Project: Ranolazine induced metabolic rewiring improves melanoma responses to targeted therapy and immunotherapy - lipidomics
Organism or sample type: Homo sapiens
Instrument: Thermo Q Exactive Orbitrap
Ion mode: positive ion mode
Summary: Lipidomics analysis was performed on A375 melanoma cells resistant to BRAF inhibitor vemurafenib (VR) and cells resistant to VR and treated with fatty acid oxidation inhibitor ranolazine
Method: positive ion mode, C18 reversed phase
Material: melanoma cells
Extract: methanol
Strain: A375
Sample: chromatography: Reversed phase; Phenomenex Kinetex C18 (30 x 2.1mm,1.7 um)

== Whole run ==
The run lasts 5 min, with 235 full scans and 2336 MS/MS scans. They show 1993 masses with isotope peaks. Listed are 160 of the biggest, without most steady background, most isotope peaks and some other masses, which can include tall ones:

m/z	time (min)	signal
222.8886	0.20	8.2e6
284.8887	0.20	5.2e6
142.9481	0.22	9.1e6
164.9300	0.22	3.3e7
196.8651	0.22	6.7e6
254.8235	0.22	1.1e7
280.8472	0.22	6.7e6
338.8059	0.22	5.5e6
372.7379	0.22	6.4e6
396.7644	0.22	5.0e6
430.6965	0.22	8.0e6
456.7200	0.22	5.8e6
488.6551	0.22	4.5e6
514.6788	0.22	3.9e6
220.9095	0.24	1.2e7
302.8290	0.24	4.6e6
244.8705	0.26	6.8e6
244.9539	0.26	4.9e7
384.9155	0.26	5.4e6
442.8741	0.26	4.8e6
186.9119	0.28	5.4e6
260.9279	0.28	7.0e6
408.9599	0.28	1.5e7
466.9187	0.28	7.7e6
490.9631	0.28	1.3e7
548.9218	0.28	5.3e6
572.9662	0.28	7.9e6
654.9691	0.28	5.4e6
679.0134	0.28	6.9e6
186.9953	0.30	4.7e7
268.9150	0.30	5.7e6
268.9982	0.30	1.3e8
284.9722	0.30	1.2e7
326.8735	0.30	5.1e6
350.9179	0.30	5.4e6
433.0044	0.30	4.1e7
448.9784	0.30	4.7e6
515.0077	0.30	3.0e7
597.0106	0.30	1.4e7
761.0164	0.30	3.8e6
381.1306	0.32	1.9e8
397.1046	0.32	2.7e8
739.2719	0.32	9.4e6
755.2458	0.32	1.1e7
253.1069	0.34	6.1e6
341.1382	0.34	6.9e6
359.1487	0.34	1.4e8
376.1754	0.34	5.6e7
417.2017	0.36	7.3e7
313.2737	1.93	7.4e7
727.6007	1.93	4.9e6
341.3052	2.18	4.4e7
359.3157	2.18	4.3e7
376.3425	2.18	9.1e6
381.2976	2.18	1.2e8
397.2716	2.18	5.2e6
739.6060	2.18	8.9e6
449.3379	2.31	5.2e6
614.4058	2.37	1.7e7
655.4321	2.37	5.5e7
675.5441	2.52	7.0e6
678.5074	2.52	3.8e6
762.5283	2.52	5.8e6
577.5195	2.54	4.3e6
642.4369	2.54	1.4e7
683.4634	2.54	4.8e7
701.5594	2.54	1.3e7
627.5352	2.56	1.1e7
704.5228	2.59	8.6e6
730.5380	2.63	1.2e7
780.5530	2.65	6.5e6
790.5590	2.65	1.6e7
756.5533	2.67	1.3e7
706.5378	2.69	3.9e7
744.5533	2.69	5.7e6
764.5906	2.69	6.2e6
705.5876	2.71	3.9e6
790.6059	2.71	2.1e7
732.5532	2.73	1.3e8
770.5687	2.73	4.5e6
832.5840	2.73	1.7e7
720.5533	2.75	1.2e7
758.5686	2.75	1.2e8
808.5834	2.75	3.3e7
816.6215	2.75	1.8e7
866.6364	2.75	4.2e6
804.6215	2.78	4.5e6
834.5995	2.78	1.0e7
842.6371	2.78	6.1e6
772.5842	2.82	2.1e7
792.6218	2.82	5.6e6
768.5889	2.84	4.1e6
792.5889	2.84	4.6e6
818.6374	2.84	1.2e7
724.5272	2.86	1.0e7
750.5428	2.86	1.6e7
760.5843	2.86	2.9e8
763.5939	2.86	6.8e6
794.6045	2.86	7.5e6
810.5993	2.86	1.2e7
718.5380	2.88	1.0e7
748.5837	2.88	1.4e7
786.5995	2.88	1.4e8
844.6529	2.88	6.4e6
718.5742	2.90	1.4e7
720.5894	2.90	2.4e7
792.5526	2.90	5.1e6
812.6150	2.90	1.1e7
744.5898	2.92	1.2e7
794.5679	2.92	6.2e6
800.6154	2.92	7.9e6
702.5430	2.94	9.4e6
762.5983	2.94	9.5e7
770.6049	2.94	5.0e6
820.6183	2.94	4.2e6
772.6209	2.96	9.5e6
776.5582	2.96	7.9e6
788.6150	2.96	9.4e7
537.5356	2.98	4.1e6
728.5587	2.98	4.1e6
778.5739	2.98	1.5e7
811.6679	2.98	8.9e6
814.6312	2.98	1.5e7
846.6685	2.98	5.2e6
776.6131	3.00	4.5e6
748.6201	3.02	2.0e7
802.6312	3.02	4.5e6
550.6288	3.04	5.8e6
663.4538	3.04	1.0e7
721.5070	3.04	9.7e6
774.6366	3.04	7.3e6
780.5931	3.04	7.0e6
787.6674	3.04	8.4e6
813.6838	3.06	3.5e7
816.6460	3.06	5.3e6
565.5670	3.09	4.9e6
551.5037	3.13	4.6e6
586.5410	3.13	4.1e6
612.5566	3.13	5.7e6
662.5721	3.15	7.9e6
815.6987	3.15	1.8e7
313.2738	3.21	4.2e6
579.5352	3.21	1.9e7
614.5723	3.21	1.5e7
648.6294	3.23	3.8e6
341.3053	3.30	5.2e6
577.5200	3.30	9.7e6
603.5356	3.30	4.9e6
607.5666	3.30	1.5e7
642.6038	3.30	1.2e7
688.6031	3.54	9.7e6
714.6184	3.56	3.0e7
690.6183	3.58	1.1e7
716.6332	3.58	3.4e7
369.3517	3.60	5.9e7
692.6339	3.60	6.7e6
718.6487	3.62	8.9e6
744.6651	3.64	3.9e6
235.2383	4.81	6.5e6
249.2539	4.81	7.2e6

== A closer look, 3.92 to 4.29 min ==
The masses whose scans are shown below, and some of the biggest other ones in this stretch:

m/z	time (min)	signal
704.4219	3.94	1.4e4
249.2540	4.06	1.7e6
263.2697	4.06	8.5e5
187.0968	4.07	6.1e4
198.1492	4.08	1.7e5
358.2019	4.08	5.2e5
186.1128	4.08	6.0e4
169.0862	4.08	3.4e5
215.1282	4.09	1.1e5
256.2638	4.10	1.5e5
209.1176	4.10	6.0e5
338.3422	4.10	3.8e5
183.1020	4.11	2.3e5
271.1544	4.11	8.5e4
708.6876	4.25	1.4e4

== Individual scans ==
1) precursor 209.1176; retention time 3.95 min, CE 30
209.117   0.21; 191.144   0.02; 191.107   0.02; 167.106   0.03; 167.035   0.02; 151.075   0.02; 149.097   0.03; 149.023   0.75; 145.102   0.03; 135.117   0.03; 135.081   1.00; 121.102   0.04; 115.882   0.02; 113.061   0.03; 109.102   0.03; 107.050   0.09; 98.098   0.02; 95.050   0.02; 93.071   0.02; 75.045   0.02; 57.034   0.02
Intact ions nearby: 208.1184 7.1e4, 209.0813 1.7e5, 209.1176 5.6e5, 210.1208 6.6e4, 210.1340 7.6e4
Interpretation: Composition C12H17O3+; not identified further. May be an in-source fragment. Confidence 0.99.
Assigned peaks:
- 209.117 = C12H17O3+ (precursor)
- 135.081 = C9H11O+
- 107.050 = C7H7O+

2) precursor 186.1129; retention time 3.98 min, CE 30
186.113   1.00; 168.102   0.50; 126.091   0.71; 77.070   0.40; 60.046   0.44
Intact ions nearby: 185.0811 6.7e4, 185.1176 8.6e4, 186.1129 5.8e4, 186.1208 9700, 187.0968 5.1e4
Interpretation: Composition C9H16NO3+; not identified further. Confidence 0.92.
Chance of each structure for C9H15NO3 [M+H]+:
- Bao gong teng A, CC(=O)OC1CC2NC1CCC2O 0.10
- (6-hydroxy-8-azabicyclo[3.2.1]octan-2-yl) acetate, CC(=O)OC1CCC2NC1CC2O 0.05
- methyl 3-hydroxy-1-azabicyclo[2.2.2]octane-3-carboxylate, COC(=O)C1(O)CN2CCC1CC2 0.04
- 2-(3-acetamidocyclopentyl)acetic acid, CC(=O)NC1CCC(CC(=O)O)C1 0.04
- something else 0.77
Assigned peaks:
- 186.113 = C9H16NO3+ (precursor)
- 168.102 = C9H14NO2+
- 126.091 = C7H12NO+
- 60.046 = C2H6NO+

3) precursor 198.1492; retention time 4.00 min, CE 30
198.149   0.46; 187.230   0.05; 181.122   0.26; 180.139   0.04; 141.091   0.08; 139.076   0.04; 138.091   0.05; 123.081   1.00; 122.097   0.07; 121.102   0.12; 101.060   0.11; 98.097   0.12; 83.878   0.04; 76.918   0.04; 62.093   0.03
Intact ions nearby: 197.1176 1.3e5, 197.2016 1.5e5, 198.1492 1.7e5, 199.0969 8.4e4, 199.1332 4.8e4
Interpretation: Composition C11H20NO2+; not identified further. Confidence 1.00.
Assigned peaks:
- 198.149 = C11H20NO2+ (precursor)
- 180.139 = C11H18NO+
- 141.091 = C8H13O2+
- 123.081 = C8H11O+
- 122.097 = C8H12N+
- 121.102 = C9H13+
- 101.060 = C5H9O2+
- 98.097 = C6H12N+

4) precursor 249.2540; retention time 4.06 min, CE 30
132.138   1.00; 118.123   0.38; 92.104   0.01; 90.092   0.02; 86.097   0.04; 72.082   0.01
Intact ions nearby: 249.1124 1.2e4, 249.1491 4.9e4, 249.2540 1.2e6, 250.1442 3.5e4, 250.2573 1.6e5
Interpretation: By mass alone: 132.138 C7H18NO+, 118.123 C6H16NO+.

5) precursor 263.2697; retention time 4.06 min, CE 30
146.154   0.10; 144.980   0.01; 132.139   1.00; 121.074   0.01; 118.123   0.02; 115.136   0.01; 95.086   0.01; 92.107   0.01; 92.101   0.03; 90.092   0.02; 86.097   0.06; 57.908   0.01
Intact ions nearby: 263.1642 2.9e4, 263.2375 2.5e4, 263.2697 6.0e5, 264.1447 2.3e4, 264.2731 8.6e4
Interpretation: The ion at 132.139 would be the monomer if this is a proton-bound dimer. By mass alone: 132.139 C7H18NO+.

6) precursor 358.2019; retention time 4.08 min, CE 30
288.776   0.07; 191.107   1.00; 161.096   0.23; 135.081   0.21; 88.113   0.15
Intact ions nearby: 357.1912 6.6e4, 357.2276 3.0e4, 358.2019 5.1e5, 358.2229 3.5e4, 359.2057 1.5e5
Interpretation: C21H24O4, seen as [M+NH4]+; assigned to Bisphenol A diglycidyl ether, CC(C)(c1ccc(OCC2CO2)cc1)c1ccc(OCC2CO2)cc1. Confidence 0.93. Class: Benzene and substituted derivatives.
Chance of each structure for C21H24O4 [M+NH4]+:
- Bisphenol A diglycidyl ether, CC(C)(c1ccc(OCC2CO2)cc1)c1ccc(OCC2CO2)cc1 0.93
- something else 0.07
Assigned peaks:
- 191.107 = C12H15O2+ from *C(C)(C)c1ccc(OCC2CO2)cc1
- 135.081 = C9H11O+

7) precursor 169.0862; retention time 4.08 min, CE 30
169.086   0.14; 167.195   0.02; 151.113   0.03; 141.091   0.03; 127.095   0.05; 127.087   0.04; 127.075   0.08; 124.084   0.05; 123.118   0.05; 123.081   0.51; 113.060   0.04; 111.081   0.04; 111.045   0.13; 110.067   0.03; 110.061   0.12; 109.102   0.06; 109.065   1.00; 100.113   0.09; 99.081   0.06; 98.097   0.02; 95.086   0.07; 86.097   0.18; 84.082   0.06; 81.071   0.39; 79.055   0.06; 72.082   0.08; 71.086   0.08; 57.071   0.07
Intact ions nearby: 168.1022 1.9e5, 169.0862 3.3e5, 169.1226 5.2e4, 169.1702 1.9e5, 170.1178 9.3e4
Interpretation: Mass differences fit CH2O2 to 123.081, C2H4O2 to 109.065. By mass alone: 111.045 C6H7O2+, 110.061 C6H8NO+, 109.102 C8H13+, 109.065 C7H9O+, 99.081 C6H11O+, 95.086 C7H11+, 81.071 C6H9+, 79.055 C6H7+, 71.086 C5H11+, 57.071 C4H9+. The spectrum may be mixed.

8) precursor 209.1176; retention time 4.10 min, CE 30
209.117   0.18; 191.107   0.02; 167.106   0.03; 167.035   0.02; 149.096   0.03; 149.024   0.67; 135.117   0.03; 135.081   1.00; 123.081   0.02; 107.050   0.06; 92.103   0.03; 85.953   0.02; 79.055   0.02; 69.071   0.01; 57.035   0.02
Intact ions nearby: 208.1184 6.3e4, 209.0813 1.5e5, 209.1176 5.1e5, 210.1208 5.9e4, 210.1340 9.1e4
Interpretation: Composition C12H17O3+; not identified further. May be an in-source fragment. Confidence 0.99.
Assigned peaks:
- 209.117 = C12H17O3+ (precursor)
- 135.081 = C9H11O+
- 107.050 = C7H7O+

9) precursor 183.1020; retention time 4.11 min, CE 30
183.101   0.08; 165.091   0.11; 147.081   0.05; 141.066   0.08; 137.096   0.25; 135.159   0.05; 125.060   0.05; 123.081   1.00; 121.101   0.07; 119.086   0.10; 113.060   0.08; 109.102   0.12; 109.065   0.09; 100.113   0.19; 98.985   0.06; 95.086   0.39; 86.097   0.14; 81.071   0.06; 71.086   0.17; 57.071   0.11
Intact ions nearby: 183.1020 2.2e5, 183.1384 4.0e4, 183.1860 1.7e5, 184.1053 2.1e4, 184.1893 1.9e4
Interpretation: Mass differences fit C2H4O2 to 123.081. By mass alone: 141.066 C6H9N2O2+, 123.081 C8H11O+, 121.101 C9H13+, 119.086 C9H11+, 113.060 C6H9O2+, 109.102 C8H13+, 109.065 C7H9O+, 95.086 C7H11+, 81.071 C6H9+, 71.086 C5H11+. The spectrum may be mixed.

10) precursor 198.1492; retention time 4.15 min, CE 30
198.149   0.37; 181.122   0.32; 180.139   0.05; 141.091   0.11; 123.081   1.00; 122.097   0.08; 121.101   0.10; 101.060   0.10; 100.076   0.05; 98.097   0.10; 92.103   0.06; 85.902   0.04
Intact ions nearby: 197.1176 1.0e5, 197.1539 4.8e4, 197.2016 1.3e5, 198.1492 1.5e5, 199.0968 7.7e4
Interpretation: Composition C11H20NO2+; not identified further. Confidence 1.00.
Assigned peaks:
- 198.149 = C11H20NO2+ (precursor)
- 180.139 = C11H18NO+
- 141.091 = C8H13O2+
- 123.081 = C8H11O+
- 122.097 = C8H12N+
- 121.101 = C9H13+
- 101.060 = C5H9O2+
- 100.076 = C5H10NO+
- 98.097 = C6H12N+

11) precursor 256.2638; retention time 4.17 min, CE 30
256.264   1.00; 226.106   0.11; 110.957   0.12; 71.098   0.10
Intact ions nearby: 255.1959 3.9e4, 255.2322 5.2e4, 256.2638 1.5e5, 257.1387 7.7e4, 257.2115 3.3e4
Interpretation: Tentative composition C16H34NO+.

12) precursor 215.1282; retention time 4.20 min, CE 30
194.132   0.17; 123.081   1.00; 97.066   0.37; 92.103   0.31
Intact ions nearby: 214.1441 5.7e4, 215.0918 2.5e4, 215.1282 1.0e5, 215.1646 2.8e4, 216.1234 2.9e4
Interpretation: Tentative composition C11H19O4+. Confidence 0.53.
Assigned peaks:
- 123.081 = C8H11O+
- 97.066 = C6H9O+

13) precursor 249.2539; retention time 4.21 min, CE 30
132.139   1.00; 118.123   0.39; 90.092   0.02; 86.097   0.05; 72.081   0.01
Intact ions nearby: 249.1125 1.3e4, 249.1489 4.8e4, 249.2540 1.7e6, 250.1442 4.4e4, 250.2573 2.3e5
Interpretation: By mass alone: 132.139 C7H18NO+, 118.123 C6H16NO+.

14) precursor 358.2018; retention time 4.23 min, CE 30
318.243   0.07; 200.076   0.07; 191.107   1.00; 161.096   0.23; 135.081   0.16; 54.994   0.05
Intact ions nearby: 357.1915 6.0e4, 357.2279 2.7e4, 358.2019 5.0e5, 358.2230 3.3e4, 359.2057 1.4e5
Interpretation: Likely Bisphenol A diglycidyl ether, CC(C)(c1ccc(OCC2CO2)cc1)c1ccc(OCC2CO2)cc1 (C21H24O4, [M+NH4]+). Confidence 0.87. Class: Benzene and substituted derivatives. This scan alone may not settle the call.
Chance of each structure for C21H24O4 [M+NH4]+:
- Bisphenol A diglycidyl ether, CC(C)(c1ccc(OCC2CO2)cc1)c1ccc(OCC2CO2)cc1 0.87
- something else 0.13
Assigned peaks:
- 191.107 = C12H15O2+ from *C(C)(C)c1ccc(OCC2CO2)cc1
- 161.096 = C11H13O+
- 135.081 = C9H11O+

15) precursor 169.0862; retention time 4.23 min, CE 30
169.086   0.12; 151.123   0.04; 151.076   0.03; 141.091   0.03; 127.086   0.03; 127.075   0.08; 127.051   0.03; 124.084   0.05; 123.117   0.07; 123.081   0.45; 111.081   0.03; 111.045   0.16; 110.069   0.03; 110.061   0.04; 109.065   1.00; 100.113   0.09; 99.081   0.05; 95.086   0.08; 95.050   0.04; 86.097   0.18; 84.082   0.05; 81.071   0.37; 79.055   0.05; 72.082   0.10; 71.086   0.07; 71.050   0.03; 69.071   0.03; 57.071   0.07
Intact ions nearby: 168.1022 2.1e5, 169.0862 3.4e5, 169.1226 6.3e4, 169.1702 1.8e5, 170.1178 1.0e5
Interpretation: Mass differences fit CH2O2 to 123.081, C2H4O2 to 109.065. By mass alone: 111.045 C6H7O2+, 109.065 C7H9O+, 99.081 C6H11O+, 95.086 C7H11+, 81.071 C6H9+, 71.086 C5H11+, 57.071 C4H9+. The spectrum may be mixed.

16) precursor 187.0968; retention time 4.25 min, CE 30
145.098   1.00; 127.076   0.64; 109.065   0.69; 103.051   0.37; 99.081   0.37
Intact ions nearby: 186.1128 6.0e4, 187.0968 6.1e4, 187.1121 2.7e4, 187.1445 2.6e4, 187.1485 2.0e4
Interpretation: Composition C9H15O4+; not identified further. This ion alone may not settle the call. Confidence 0.98. The spectrum may be mixed.
Assigned peaks:
- 127.076 = C7H11O2+
- 109.065 = C7H9O+
- 99.081 = C6H11O+

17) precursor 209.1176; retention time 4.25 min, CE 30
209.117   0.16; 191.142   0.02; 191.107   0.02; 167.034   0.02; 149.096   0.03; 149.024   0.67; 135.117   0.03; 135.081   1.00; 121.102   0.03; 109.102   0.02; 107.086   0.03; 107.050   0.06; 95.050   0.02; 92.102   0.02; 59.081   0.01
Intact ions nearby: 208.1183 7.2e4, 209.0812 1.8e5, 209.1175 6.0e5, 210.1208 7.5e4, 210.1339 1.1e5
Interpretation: Composition C12H17O3+; not identified further. May be an in-source fragment. Confidence 0.99.
Assigned peaks:
- 209.117 = C12H17O3+ (precursor)
- 135.081 = C9H11O+
- 107.050 = C7H7O+

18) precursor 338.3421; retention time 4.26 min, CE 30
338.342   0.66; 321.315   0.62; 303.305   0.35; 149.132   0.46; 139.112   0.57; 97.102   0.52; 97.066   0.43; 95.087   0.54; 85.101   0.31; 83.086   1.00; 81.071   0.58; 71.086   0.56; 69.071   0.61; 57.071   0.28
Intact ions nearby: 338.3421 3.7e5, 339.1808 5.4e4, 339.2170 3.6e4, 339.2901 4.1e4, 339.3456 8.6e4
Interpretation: Composition C22H44NO+; not identified further. Confidence 1.00. Class: Fatty Acyls.
Assigned peaks:
- 338.342 = C22H44NO+ (precursor)
- 139.112 = C9H15O+
- 97.102 = C7H13+
- 97.066 = C6H9O+
- 95.087 = C7H11+
- 85.101 = C6H13+
- 83.086 = C6H11+
- 81.071 = C6H9+
- 71.086 = C5H11+
- 69.071 = C5H9+
- 57.071 = C4H9+

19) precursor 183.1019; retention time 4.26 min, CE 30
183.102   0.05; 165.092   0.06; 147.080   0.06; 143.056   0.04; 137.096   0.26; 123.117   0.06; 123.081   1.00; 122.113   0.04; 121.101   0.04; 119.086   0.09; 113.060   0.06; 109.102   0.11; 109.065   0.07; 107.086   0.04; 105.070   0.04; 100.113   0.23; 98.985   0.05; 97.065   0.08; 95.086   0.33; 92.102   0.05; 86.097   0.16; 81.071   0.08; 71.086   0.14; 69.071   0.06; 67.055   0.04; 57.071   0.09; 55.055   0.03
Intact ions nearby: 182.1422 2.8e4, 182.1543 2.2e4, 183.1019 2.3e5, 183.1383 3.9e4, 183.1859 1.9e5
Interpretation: Mass differences fit C2H4O2 to 123.081. By mass alone: 123.117 C9H15+, 123.081 C8H11O+, 119.086 C9H11+, 109.102 C8H13+, 109.065 C7H9O+, 97.065 C6H9O+, 95.086 C7H11+, 81.071 C6H9+, 71.086 C5H11+, 69.071 C5H9+, 57.071 C4H9+. The spectrum may be mixed.

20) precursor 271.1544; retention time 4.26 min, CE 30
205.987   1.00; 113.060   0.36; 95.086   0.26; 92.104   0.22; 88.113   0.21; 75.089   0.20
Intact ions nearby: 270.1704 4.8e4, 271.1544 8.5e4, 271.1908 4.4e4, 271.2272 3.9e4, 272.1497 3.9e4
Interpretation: Tentative composition C14H23O5+. This ion alone may not settle the call. Some main peaks are unassigned, so the spectrum may be mixed. The spectrum may be mixed.

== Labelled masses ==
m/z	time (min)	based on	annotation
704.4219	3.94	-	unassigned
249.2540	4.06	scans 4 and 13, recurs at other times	unassigned (perhaps background, or a peak's tail)
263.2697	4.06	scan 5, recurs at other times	unassigned (perhaps background, or a peak's tail)
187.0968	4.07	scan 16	probably C9H15O4+ (the spectrum may be mixed)
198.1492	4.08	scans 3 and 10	C11H20NO2+
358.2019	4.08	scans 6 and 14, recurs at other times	Bisphenol A diglycidyl ether, C21H24O4 [M+NH4]+, usually a lab contaminant (perhaps background, or a peak's tail)
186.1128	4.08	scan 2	C9H16NO3+
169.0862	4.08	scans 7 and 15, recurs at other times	unassigned (perhaps background, or a peak's tail)
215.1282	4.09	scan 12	tentatively C11H19O4+
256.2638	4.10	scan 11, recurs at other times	tentatively C16H34NO+ (perhaps background, or a peak's tail)
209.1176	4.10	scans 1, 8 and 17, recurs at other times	C12H17O3+ (perhaps background, or a peak's tail)
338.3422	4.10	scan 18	C22H44NO+
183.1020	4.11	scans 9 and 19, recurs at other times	unassigned (perhaps background, or a peak's tail)
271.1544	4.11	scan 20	tentatively C14H23O5+ (the spectrum may be mixed)
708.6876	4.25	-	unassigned